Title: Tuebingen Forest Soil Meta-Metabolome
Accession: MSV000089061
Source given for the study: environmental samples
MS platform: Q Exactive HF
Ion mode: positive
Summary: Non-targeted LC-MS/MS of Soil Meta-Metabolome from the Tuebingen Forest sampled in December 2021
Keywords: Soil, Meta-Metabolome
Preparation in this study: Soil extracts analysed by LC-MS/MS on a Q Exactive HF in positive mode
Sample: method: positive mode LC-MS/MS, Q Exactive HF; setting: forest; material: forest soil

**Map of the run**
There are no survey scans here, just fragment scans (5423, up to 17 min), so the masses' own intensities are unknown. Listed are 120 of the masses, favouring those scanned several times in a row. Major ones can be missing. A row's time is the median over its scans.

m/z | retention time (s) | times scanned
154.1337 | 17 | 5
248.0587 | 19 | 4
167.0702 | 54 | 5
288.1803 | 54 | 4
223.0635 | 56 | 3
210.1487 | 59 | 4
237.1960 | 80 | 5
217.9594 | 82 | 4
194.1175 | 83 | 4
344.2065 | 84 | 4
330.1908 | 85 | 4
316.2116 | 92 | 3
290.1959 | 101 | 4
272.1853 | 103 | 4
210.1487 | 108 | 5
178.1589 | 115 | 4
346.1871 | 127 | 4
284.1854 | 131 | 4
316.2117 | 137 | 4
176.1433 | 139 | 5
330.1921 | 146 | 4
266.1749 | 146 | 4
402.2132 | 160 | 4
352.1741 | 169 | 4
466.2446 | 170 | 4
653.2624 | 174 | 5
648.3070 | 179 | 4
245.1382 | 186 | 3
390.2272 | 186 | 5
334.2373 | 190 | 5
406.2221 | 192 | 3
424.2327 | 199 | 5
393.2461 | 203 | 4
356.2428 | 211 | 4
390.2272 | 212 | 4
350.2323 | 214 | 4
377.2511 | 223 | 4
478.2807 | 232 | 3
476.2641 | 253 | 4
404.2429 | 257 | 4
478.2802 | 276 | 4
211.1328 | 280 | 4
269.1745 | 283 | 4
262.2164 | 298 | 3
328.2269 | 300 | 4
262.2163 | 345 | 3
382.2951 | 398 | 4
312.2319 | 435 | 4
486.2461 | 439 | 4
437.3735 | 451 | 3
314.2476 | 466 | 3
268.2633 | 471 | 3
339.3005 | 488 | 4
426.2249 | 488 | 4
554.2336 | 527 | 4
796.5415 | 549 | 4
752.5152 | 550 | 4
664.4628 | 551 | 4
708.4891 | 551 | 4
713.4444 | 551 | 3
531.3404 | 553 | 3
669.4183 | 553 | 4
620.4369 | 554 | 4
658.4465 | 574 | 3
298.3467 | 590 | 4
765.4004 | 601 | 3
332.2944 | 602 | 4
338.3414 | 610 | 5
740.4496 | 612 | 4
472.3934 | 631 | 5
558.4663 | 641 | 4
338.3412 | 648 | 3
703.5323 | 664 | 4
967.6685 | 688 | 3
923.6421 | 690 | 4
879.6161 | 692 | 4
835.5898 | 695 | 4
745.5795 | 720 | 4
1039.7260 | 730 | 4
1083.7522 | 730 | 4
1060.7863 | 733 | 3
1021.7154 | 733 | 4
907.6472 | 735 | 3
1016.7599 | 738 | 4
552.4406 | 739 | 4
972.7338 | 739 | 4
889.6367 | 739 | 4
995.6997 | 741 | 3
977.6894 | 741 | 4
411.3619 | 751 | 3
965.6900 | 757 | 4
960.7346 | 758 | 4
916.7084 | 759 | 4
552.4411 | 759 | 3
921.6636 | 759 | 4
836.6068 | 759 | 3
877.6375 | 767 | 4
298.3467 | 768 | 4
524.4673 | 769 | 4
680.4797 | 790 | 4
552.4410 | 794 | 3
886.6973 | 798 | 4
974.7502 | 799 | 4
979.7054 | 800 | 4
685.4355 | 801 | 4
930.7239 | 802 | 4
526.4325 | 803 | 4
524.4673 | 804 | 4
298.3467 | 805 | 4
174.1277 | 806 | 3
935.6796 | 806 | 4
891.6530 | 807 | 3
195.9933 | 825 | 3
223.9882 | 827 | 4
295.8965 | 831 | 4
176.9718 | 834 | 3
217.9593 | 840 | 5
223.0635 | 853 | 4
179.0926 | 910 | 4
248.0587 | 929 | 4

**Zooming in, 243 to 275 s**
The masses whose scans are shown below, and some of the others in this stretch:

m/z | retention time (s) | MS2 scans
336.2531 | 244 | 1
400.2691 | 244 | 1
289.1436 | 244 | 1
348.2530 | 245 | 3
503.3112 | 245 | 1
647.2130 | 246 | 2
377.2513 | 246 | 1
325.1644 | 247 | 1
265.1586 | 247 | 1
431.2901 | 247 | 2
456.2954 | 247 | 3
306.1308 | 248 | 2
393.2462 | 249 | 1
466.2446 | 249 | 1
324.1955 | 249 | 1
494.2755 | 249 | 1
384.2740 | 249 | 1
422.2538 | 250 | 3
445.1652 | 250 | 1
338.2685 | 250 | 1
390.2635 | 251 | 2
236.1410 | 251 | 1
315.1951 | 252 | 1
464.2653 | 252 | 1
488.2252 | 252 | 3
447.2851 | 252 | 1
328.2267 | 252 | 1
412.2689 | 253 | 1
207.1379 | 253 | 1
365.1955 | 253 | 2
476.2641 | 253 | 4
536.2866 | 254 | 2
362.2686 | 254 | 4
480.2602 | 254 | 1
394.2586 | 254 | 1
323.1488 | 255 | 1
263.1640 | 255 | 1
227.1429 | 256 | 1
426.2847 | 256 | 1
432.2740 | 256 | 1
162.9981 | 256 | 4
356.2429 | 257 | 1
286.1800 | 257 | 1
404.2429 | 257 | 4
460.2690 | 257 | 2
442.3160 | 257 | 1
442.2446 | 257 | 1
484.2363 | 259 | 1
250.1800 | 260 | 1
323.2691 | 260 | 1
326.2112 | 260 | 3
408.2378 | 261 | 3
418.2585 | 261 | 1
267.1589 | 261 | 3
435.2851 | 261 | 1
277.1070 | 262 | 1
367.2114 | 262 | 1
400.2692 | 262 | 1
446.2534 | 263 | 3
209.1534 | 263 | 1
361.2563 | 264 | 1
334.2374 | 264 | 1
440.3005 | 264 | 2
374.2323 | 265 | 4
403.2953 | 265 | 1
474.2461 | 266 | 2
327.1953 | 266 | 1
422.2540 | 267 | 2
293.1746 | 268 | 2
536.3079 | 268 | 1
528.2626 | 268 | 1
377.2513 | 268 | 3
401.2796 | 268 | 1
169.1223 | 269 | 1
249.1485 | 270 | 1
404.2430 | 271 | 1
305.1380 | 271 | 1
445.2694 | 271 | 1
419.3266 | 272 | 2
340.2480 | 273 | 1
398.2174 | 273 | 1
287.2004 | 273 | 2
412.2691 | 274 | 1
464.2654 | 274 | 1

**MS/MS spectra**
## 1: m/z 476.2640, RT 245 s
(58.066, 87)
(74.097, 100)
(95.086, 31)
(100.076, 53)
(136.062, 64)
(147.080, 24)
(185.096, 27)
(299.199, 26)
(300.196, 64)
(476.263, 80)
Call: Fragments with one fitting formula: 147.080 C10H11O+, 100.076 C5H10NO+, 95.086 C7H11+. No formula scored well. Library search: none.

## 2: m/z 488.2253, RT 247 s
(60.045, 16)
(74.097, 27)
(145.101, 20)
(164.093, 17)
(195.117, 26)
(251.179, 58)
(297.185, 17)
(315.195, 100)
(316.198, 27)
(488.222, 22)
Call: Fragments with one fitting formula: 164.093 C7H10N5+, 74.097 C4H12N+. No formula scored well. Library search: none.

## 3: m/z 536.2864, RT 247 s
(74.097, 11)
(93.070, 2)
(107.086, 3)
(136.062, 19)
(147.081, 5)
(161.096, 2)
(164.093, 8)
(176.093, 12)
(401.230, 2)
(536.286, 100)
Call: Fragments with one fitting formula: 164.093 C7H10N5+, 161.096 C11H13O+, 107.086 C8H11+, 93.070 C7H9+. No formula scored well. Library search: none.

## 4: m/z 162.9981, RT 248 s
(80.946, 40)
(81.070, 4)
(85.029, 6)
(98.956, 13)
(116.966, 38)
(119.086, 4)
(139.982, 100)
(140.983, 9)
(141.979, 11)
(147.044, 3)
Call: Likely inorganic or metal-containing ion.

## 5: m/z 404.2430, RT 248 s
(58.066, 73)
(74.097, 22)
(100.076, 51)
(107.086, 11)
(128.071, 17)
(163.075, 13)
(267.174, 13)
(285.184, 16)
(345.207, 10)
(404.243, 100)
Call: Tentative composition C23H34NO5+. This scan alone may not settle the call.
Peak formulas, by exact mass: 404.243: precursor; 345.207: C21H29O4+ loss of C2H5NO; 267.174: C19H23O+; 163.075: C10H11O2+; 128.071: C6H10NO2+; 107.086: C8H11+; 100.076: C5H10NO+; 74.097: C4H12N+; 58.066: C3H8N+

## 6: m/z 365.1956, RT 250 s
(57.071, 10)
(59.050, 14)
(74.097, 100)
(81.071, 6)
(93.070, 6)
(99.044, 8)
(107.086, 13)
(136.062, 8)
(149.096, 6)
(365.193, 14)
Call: Likely formula C20H28O6 ([M+H]+, ion C20H29O6+). Much of the strong signal is not assigned to this ion.

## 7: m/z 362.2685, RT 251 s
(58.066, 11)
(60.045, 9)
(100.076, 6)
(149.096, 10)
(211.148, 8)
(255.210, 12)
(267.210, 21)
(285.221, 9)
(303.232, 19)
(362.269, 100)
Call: Ion formula C22H36NO3+; adduct and structure open.
Peak formulas, by exact mass: 362.269: precursor; 303.232: C20H31O2+ loss of C2H5NO; 285.221: C20H29O+ loss of C2H7NO2; 267.210: C20H27+; 255.210: C19H27+; 149.096: C10H13O+

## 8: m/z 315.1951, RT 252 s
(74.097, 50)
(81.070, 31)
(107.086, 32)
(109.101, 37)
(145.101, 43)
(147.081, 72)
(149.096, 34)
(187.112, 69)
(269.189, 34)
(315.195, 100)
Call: Ion formula C20H27O3+; adduct and structure open.
Peak formulas, by exact mass: 315.195: precursor; 187.112: C13H15O+; 149.096: C10H13O+; 147.081: C10H11O+; 109.101: C8H13+; 107.086: C8H11+; 81.070: C6H9+

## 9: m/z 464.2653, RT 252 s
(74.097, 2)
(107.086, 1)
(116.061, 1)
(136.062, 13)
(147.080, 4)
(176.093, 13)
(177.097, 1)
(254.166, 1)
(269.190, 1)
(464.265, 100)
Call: Fragments with one fitting formula: 147.080 C10H11O+, 107.086 C8H11+, 74.097 C4H12N+. No formula scored well. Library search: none.

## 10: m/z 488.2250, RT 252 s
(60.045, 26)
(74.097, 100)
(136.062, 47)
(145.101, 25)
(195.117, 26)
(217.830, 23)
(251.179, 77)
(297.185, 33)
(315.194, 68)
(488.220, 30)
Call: Fragments with one fitting formula: 74.097 C4H12N+. No formula scored well. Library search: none.

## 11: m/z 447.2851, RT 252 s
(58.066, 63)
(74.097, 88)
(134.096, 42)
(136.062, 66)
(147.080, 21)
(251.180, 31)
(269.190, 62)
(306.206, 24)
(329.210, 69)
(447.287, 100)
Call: Tentative composition C25H39N2O5+. Another ion of the same compound would help confirm this.
Peak formulas, by exact mass: 447.287: precursor; 306.206: C18H28NO3+; 269.190: C19H25O+; 251.180: C19H23+; 147.080: C10H11O+; 134.096: C9H12N+; 74.097: C4H12N+; 58.066: C3H8N+

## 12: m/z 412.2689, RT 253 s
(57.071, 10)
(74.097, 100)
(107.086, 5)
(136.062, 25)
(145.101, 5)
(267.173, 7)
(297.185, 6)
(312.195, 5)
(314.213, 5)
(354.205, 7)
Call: Ion formula C22H38NO6+; adduct and structure open. Another ion of the same compound would help confirm this.
Peak formulas, by exact mass: 297.185: C20H25O2+; 107.086: C8H11+; 74.097: C4H12N+; 57.071: C4H9+

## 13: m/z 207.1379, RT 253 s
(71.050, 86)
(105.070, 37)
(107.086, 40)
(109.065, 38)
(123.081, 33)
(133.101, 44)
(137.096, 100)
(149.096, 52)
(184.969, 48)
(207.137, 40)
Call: Ion formula C13H19O2+; adduct and structure open.
Peak formulas, by exact mass: 207.137: precursor; 149.096: C10H13O+ loss of C3H6O; 137.096: C9H13O+ loss of C4H6O; 123.081: C8H11O+ loss of C5H8O; 109.065: C7H9O+ loss of C6H10O; 107.086: C8H11+; 105.070: C8H9+; 71.050: C4H7O+
Ranked candidates for C13H18O2 [M+H]+: CC1=CCC2(O1)C(C)=CC(=O)CC2(C)C: 0.19; 3,5,5-trimethyl-4-[(E)-3-oxobut-1-enyl]cyclohex-2-en-1-one, CC(=O)C=CC1C(C)=CC(=O)CC1(C)C: 0.12; 4-Oxo-b-ionone, CC(=O)C=CC1=C(C)C(=O)CCC1(C)C: 0.07; not listed: 0.62

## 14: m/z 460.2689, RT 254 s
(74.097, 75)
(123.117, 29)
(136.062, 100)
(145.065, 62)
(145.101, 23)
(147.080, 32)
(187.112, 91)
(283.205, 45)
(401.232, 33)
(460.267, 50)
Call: Tentative composition C26H38NO6+.
Peak formulas, by exact mass: 460.267: precursor; 283.205: C20H27O+; 187.112: C13H15O+; 147.080: C10H11O+; 145.065: C10H9O+; 74.097: C4H12N+

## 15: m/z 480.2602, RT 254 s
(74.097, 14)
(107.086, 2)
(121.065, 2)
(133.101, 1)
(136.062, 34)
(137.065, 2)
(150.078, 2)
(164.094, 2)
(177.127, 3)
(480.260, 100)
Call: Fragments with one fitting formula: 164.094 C7H10N5+, 150.078 C6H8N5+, 121.065 C8H9O+, 107.086 C8H11+. No formula scored well. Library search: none.

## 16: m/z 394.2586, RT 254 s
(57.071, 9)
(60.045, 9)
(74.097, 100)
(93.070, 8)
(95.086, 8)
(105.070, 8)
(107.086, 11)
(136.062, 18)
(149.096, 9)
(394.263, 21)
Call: Ion formula C22H36NO5+; adduct and structure open. Class: Prenol lipids.
Peak formulas, by exact mass: 394.263: precursor; 149.096: C10H13O+; 107.086: C8H11+; 105.070: C8H9+; 95.086: C7H11+; 93.070: C7H9+; 74.097: C4H12N+; 60.045: C2H6NO+; 57.071: C4H9+

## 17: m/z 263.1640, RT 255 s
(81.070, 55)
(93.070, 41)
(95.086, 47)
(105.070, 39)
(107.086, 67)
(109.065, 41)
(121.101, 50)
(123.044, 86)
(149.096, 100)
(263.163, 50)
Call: Ion formula C16H23O3+; adduct and structure open.
Peak formulas, by exact mass: 263.163: precursor; 149.096: C10H13O+; 123.044: C7H7O2+; 109.065: C7H9O+; 107.086: C8H11+; 105.070: C8H9+; 95.086: C7H11+; 93.070: C7H9+; 81.070: C6H9+

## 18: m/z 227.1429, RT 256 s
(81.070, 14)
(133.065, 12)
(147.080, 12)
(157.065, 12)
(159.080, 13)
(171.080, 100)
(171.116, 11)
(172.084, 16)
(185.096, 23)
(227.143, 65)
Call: Ion formula C16H19O+; adduct and structure open.
Peak formulas, by exact mass: 227.143: precursor; 185.096: C13H13O+ loss of C3H6; 171.080: C12H11O+ loss of C4H8; 159.080: C11H11O+ loss of C5H8; 157.065: C11H9O+ loss of C5H10; 147.080: C10H11O+ loss of C6H8; 133.065: C9H9O+ loss of C7H10; 81.070: C6H9+

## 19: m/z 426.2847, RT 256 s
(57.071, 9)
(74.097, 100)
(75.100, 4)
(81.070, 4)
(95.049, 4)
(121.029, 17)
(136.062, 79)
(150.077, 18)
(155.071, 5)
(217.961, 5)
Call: Tentative composition C23H40NO6+. Another ion of the same compound would help confirm this.
Peak formulas, by exact mass: 155.071: C8H11O3+; 121.029: C7H5O2+; 95.049: C6H7O+; 81.070: C6H9+; 74.097: C4H12N+; 57.071: C4H9+

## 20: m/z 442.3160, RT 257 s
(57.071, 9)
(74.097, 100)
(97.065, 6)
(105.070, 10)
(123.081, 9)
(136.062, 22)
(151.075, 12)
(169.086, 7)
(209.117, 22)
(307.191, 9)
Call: Tentative composition C24H44NO6+.
Peak formulas, by exact mass: 209.117: C12H17O3+; 169.086: C9H13O3+; 151.075: C9H11O2+; 123.081: C8H11O+; 105.070: C8H9+; 97.065: C6H9O+; 74.097: C4H12N+; 57.071: C4H9+

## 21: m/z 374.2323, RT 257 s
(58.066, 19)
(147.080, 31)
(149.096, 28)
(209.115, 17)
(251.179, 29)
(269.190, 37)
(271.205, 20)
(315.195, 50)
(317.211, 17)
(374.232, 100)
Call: Ion formula C22H32NO4+; adduct and structure open.
Peak formulas, by exact mass: 374.232: precursor; 317.211: C20H29O3+ loss of C2H3NO; 315.195: C20H27O3+ loss of C2H5NO; 271.205: C19H27O+; 269.190: C19H25O+; 251.179: C19H23+; 149.096: C10H13O+; 147.080: C10H11O+; 58.066: C3H8N+

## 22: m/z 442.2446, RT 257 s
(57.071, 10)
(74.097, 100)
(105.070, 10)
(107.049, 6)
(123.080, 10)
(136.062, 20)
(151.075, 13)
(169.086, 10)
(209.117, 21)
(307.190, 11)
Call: Fragments with one fitting formula: 169.086 C9H13O3+, 123.080 C8H11O+, 107.049 C7H7O+, 105.070 C8H9+, 74.097 C4H12N+. No formula scored well. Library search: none.

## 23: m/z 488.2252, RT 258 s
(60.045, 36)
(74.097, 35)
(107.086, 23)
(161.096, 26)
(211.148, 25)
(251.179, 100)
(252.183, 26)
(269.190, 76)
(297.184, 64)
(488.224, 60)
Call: Fragments with one fitting formula: 161.096 C11H13O+, 107.086 C8H11+, 74.097 C4H12N+. No formula scored well. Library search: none.

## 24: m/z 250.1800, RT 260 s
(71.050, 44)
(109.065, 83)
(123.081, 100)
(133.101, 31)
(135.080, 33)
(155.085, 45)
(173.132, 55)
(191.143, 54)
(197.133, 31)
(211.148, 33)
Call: Tentative composition C15H24NO2+.
Peak formulas, by exact mass: 197.133: C15H17+ loss of 2 H2O + NH3; 191.143: C13H19O+ loss of C2H5NO; 155.085: C12H11+; 135.080: C9H11O+; 123.081: C8H11O+; 109.065: C7H9O+; 71.050: C4H7O+

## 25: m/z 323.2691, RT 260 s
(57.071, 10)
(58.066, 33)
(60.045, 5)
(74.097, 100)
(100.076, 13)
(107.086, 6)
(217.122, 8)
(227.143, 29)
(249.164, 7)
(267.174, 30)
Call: Tentative composition C19H35N2O2+. Another ion of the same compound would help confirm this.
Peak formulas, by exact mass: 107.086: C8H11+; 100.076: C5H10NO+; 74.097: C4H12N+; 60.045: C2H6NO+; 58.066: C3H8N+; 57.071: C4H9+

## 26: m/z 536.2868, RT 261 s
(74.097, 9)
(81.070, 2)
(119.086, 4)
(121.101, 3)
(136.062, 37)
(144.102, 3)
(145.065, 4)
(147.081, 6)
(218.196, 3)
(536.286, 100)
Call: Fragments with one fitting formula: 145.065 C10H9O+, 144.102 C7H14NO2+, 119.086 C9H11+, 74.097 C4H12N+. No formula scored well. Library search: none.

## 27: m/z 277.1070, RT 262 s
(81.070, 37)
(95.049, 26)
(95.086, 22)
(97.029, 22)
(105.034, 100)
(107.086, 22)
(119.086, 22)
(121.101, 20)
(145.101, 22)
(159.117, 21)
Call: Ion formula C15H17O5+; adduct and structure open.
Peak formulas, by exact mass: 119.086: C9H11+; 107.086: C8H11+; 105.034: C7H5O+; 97.029: C5H5O2+; 95.086: C7H11+; 95.049: C6H7O+; 81.070: C6H9+
Ranked candidates for C15H16O5 [M+H]+: O=C1CC2C(CC(OC(=O)c3ccccc3)C2CO)O1: 0.26; not listed: 0.74

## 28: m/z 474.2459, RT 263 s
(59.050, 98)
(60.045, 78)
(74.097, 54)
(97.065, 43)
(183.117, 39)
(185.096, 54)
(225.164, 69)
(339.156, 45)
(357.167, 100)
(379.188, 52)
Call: Fragments with one fitting formula: 97.065 C6H9O+, 74.097 C4H12N+. No formula scored well. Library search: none.

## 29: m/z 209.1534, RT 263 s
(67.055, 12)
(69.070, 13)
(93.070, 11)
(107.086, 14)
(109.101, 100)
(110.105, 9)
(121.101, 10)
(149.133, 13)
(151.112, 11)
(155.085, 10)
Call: Ion formula C13H21O2+; adduct and structure open.
Peak formulas, by exact mass: 151.112: C10H15O+ loss of C3H6O; 149.133: C11H17+ loss of C2H4O2; 109.101: C8H13+; 107.086: C8H11+; 93.070: C7H9+; 69.070: C5H9+; 67.055: C5H7+

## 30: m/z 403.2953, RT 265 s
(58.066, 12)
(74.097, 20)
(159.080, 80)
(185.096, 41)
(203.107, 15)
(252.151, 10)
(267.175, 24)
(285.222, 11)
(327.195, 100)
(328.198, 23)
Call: Ion formula C24H39N2O3+; adduct and structure open. Another ion of the same compound would help confirm this.
Peak formulas, by exact mass: 285.222: C20H29O+; 203.107: C13H15O2+; 185.096: C13H13O+; 159.080: C11H11O+; 74.097: C4H12N+; 58.066: C3H8N+

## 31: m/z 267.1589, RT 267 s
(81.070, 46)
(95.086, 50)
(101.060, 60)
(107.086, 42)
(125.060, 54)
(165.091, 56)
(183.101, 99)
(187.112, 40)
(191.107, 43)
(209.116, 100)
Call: Ion formula C15H23O4+; adduct and structure open.
Peak formulas, by exact mass: 191.107: C12H15O2+ loss of C3H8O2; 187.112: C13H15O+; 183.101: C10H15O3+ loss of C5H8O; 165.091: C10H13O2+; 125.060: C7H9O2+; 107.086: C8H11+; 101.060: C5H9O2+; 95.086: C7H11+; 81.070: C6H9+

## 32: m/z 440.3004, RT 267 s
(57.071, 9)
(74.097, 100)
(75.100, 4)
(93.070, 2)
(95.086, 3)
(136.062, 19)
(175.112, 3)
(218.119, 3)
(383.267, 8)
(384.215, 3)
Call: Tentative composition C24H42NO6+.
Peak formulas, by exact mass: 57.071: C4H9+

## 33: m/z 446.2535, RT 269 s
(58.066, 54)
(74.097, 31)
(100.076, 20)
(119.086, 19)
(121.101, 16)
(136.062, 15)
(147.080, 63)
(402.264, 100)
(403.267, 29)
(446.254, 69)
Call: Losses from the precursor: CO2 to 402.264. Fragments with one fitting formula: 147.080 C10H11O+, 119.086 C9H11+, 100.076 C5H10NO+. No formula scored well. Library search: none.

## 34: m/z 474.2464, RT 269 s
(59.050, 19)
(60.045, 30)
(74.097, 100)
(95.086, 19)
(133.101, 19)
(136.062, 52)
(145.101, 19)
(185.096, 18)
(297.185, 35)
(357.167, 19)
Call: Tentative composition C24H37NNaO7+. Another ion of the same compound would help confirm this.
Peak formulas, by exact mass: 357.167: C19H26NaO5+; 297.185: C20H25O2+; 185.096: C13H13O+; 95.086: C7H11+; 74.097: C4H12N+; 60.045: C2H6NO+; 59.050: C3H7O+

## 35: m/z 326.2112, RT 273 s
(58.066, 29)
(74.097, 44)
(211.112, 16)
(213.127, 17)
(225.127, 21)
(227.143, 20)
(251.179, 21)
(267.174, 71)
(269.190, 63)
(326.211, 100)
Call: Tentative composition C21H28NO2+.
Peak formulas, by exact mass: 326.211: precursor; 269.190: C19H25O+ loss of C2H3NO; 267.174: C19H23O+ loss of C2H5NO; 251.179: C19H23+ loss of C2H5NO2; 227.143: C16H19O+ loss of C5H9NO; 225.127: C16H17O+; 213.127: C15H17O+; 211.112: C15H15O+; 74.097: C4H12N+; 58.066: C3H8N+

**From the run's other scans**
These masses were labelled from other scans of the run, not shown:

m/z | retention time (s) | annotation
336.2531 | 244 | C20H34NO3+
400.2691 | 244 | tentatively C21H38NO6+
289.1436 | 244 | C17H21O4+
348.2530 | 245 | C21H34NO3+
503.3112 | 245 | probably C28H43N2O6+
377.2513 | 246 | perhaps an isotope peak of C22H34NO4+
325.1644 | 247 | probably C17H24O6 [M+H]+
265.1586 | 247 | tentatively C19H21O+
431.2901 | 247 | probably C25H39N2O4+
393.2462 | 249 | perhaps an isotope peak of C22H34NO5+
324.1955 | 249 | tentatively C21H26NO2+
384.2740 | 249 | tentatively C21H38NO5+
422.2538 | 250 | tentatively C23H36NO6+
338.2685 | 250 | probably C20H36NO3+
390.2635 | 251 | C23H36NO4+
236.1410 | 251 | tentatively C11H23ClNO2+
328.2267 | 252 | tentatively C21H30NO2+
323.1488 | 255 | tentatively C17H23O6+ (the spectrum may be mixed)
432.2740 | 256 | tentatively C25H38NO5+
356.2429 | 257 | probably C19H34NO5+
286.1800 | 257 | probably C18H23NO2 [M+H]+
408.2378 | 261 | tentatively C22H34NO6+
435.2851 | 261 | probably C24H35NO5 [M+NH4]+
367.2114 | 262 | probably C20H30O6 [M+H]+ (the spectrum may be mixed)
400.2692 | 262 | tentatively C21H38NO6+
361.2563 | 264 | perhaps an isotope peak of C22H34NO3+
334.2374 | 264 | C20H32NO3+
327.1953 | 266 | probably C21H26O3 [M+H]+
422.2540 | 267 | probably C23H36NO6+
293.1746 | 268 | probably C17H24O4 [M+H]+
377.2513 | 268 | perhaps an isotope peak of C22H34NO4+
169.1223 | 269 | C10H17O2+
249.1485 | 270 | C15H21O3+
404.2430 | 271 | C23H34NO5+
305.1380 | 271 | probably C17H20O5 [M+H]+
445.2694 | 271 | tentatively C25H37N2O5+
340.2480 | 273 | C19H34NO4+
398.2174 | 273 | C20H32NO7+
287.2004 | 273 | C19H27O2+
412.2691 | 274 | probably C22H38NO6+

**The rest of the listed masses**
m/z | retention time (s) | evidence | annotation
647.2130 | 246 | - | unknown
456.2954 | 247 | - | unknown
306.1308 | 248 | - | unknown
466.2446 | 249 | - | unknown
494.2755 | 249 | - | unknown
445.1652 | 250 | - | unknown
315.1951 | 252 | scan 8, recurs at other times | C20H27O3+ (perhaps background, or a peak's tail)
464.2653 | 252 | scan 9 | unknown
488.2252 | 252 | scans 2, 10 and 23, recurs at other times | unknown (perhaps background, or a peak's tail)
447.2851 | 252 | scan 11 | tentatively C25H39N2O5+
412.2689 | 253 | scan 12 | probably C22H38NO6+
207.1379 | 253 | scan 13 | C13H19O2+
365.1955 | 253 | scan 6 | probably C20H28O6 [M+H]+ (the spectrum may be mixed)
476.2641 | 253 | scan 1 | unknown
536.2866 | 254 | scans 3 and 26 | unknown
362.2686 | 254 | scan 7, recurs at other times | C22H36NO3+ (perhaps background, or a peak's tail)
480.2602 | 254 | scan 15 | unknown
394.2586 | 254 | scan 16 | C22H36NO5+
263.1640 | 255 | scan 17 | C16H23O3+
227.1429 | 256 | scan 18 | C16H19O+
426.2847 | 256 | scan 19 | tentatively C23H40NO6+
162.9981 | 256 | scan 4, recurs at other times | probably an inorganic or metal-containing ion (perhaps background, or a peak's tail)
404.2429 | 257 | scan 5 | tentatively C23H34NO5+
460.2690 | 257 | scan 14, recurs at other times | tentatively C26H38NO6+ (perhaps background, or a peak's tail)
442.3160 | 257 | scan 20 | tentatively C24H44NO6+
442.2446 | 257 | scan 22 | unknown
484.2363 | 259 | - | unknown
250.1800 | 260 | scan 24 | tentatively C15H24NO2+
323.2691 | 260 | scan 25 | tentatively C19H35N2O2+
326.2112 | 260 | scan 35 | tentatively C21H28NO2+
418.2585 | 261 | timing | probably [M+H]+ of the molecule that gives 435.2851 (C24H35NO5)
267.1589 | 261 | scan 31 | C15H23O4+
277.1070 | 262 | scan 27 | C15H17O5+
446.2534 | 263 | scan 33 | unknown
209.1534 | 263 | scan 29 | C13H21O2+
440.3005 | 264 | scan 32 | tentatively C24H42NO6+
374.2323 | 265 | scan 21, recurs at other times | C22H32NO4+ (perhaps background, or a peak's tail)
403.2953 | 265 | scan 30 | probably C24H39N2O3+
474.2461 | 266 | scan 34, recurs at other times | tentatively C24H37NNaO7+ (perhaps background, or a peak's tail)
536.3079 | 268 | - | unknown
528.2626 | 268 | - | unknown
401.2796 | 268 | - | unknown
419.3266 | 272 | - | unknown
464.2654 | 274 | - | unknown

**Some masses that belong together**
- At 261 s, 2 masses probably come from one molecule, C24H35NO5: 435.2851 [M+NH4]+ and 418.2585 [M+H]+.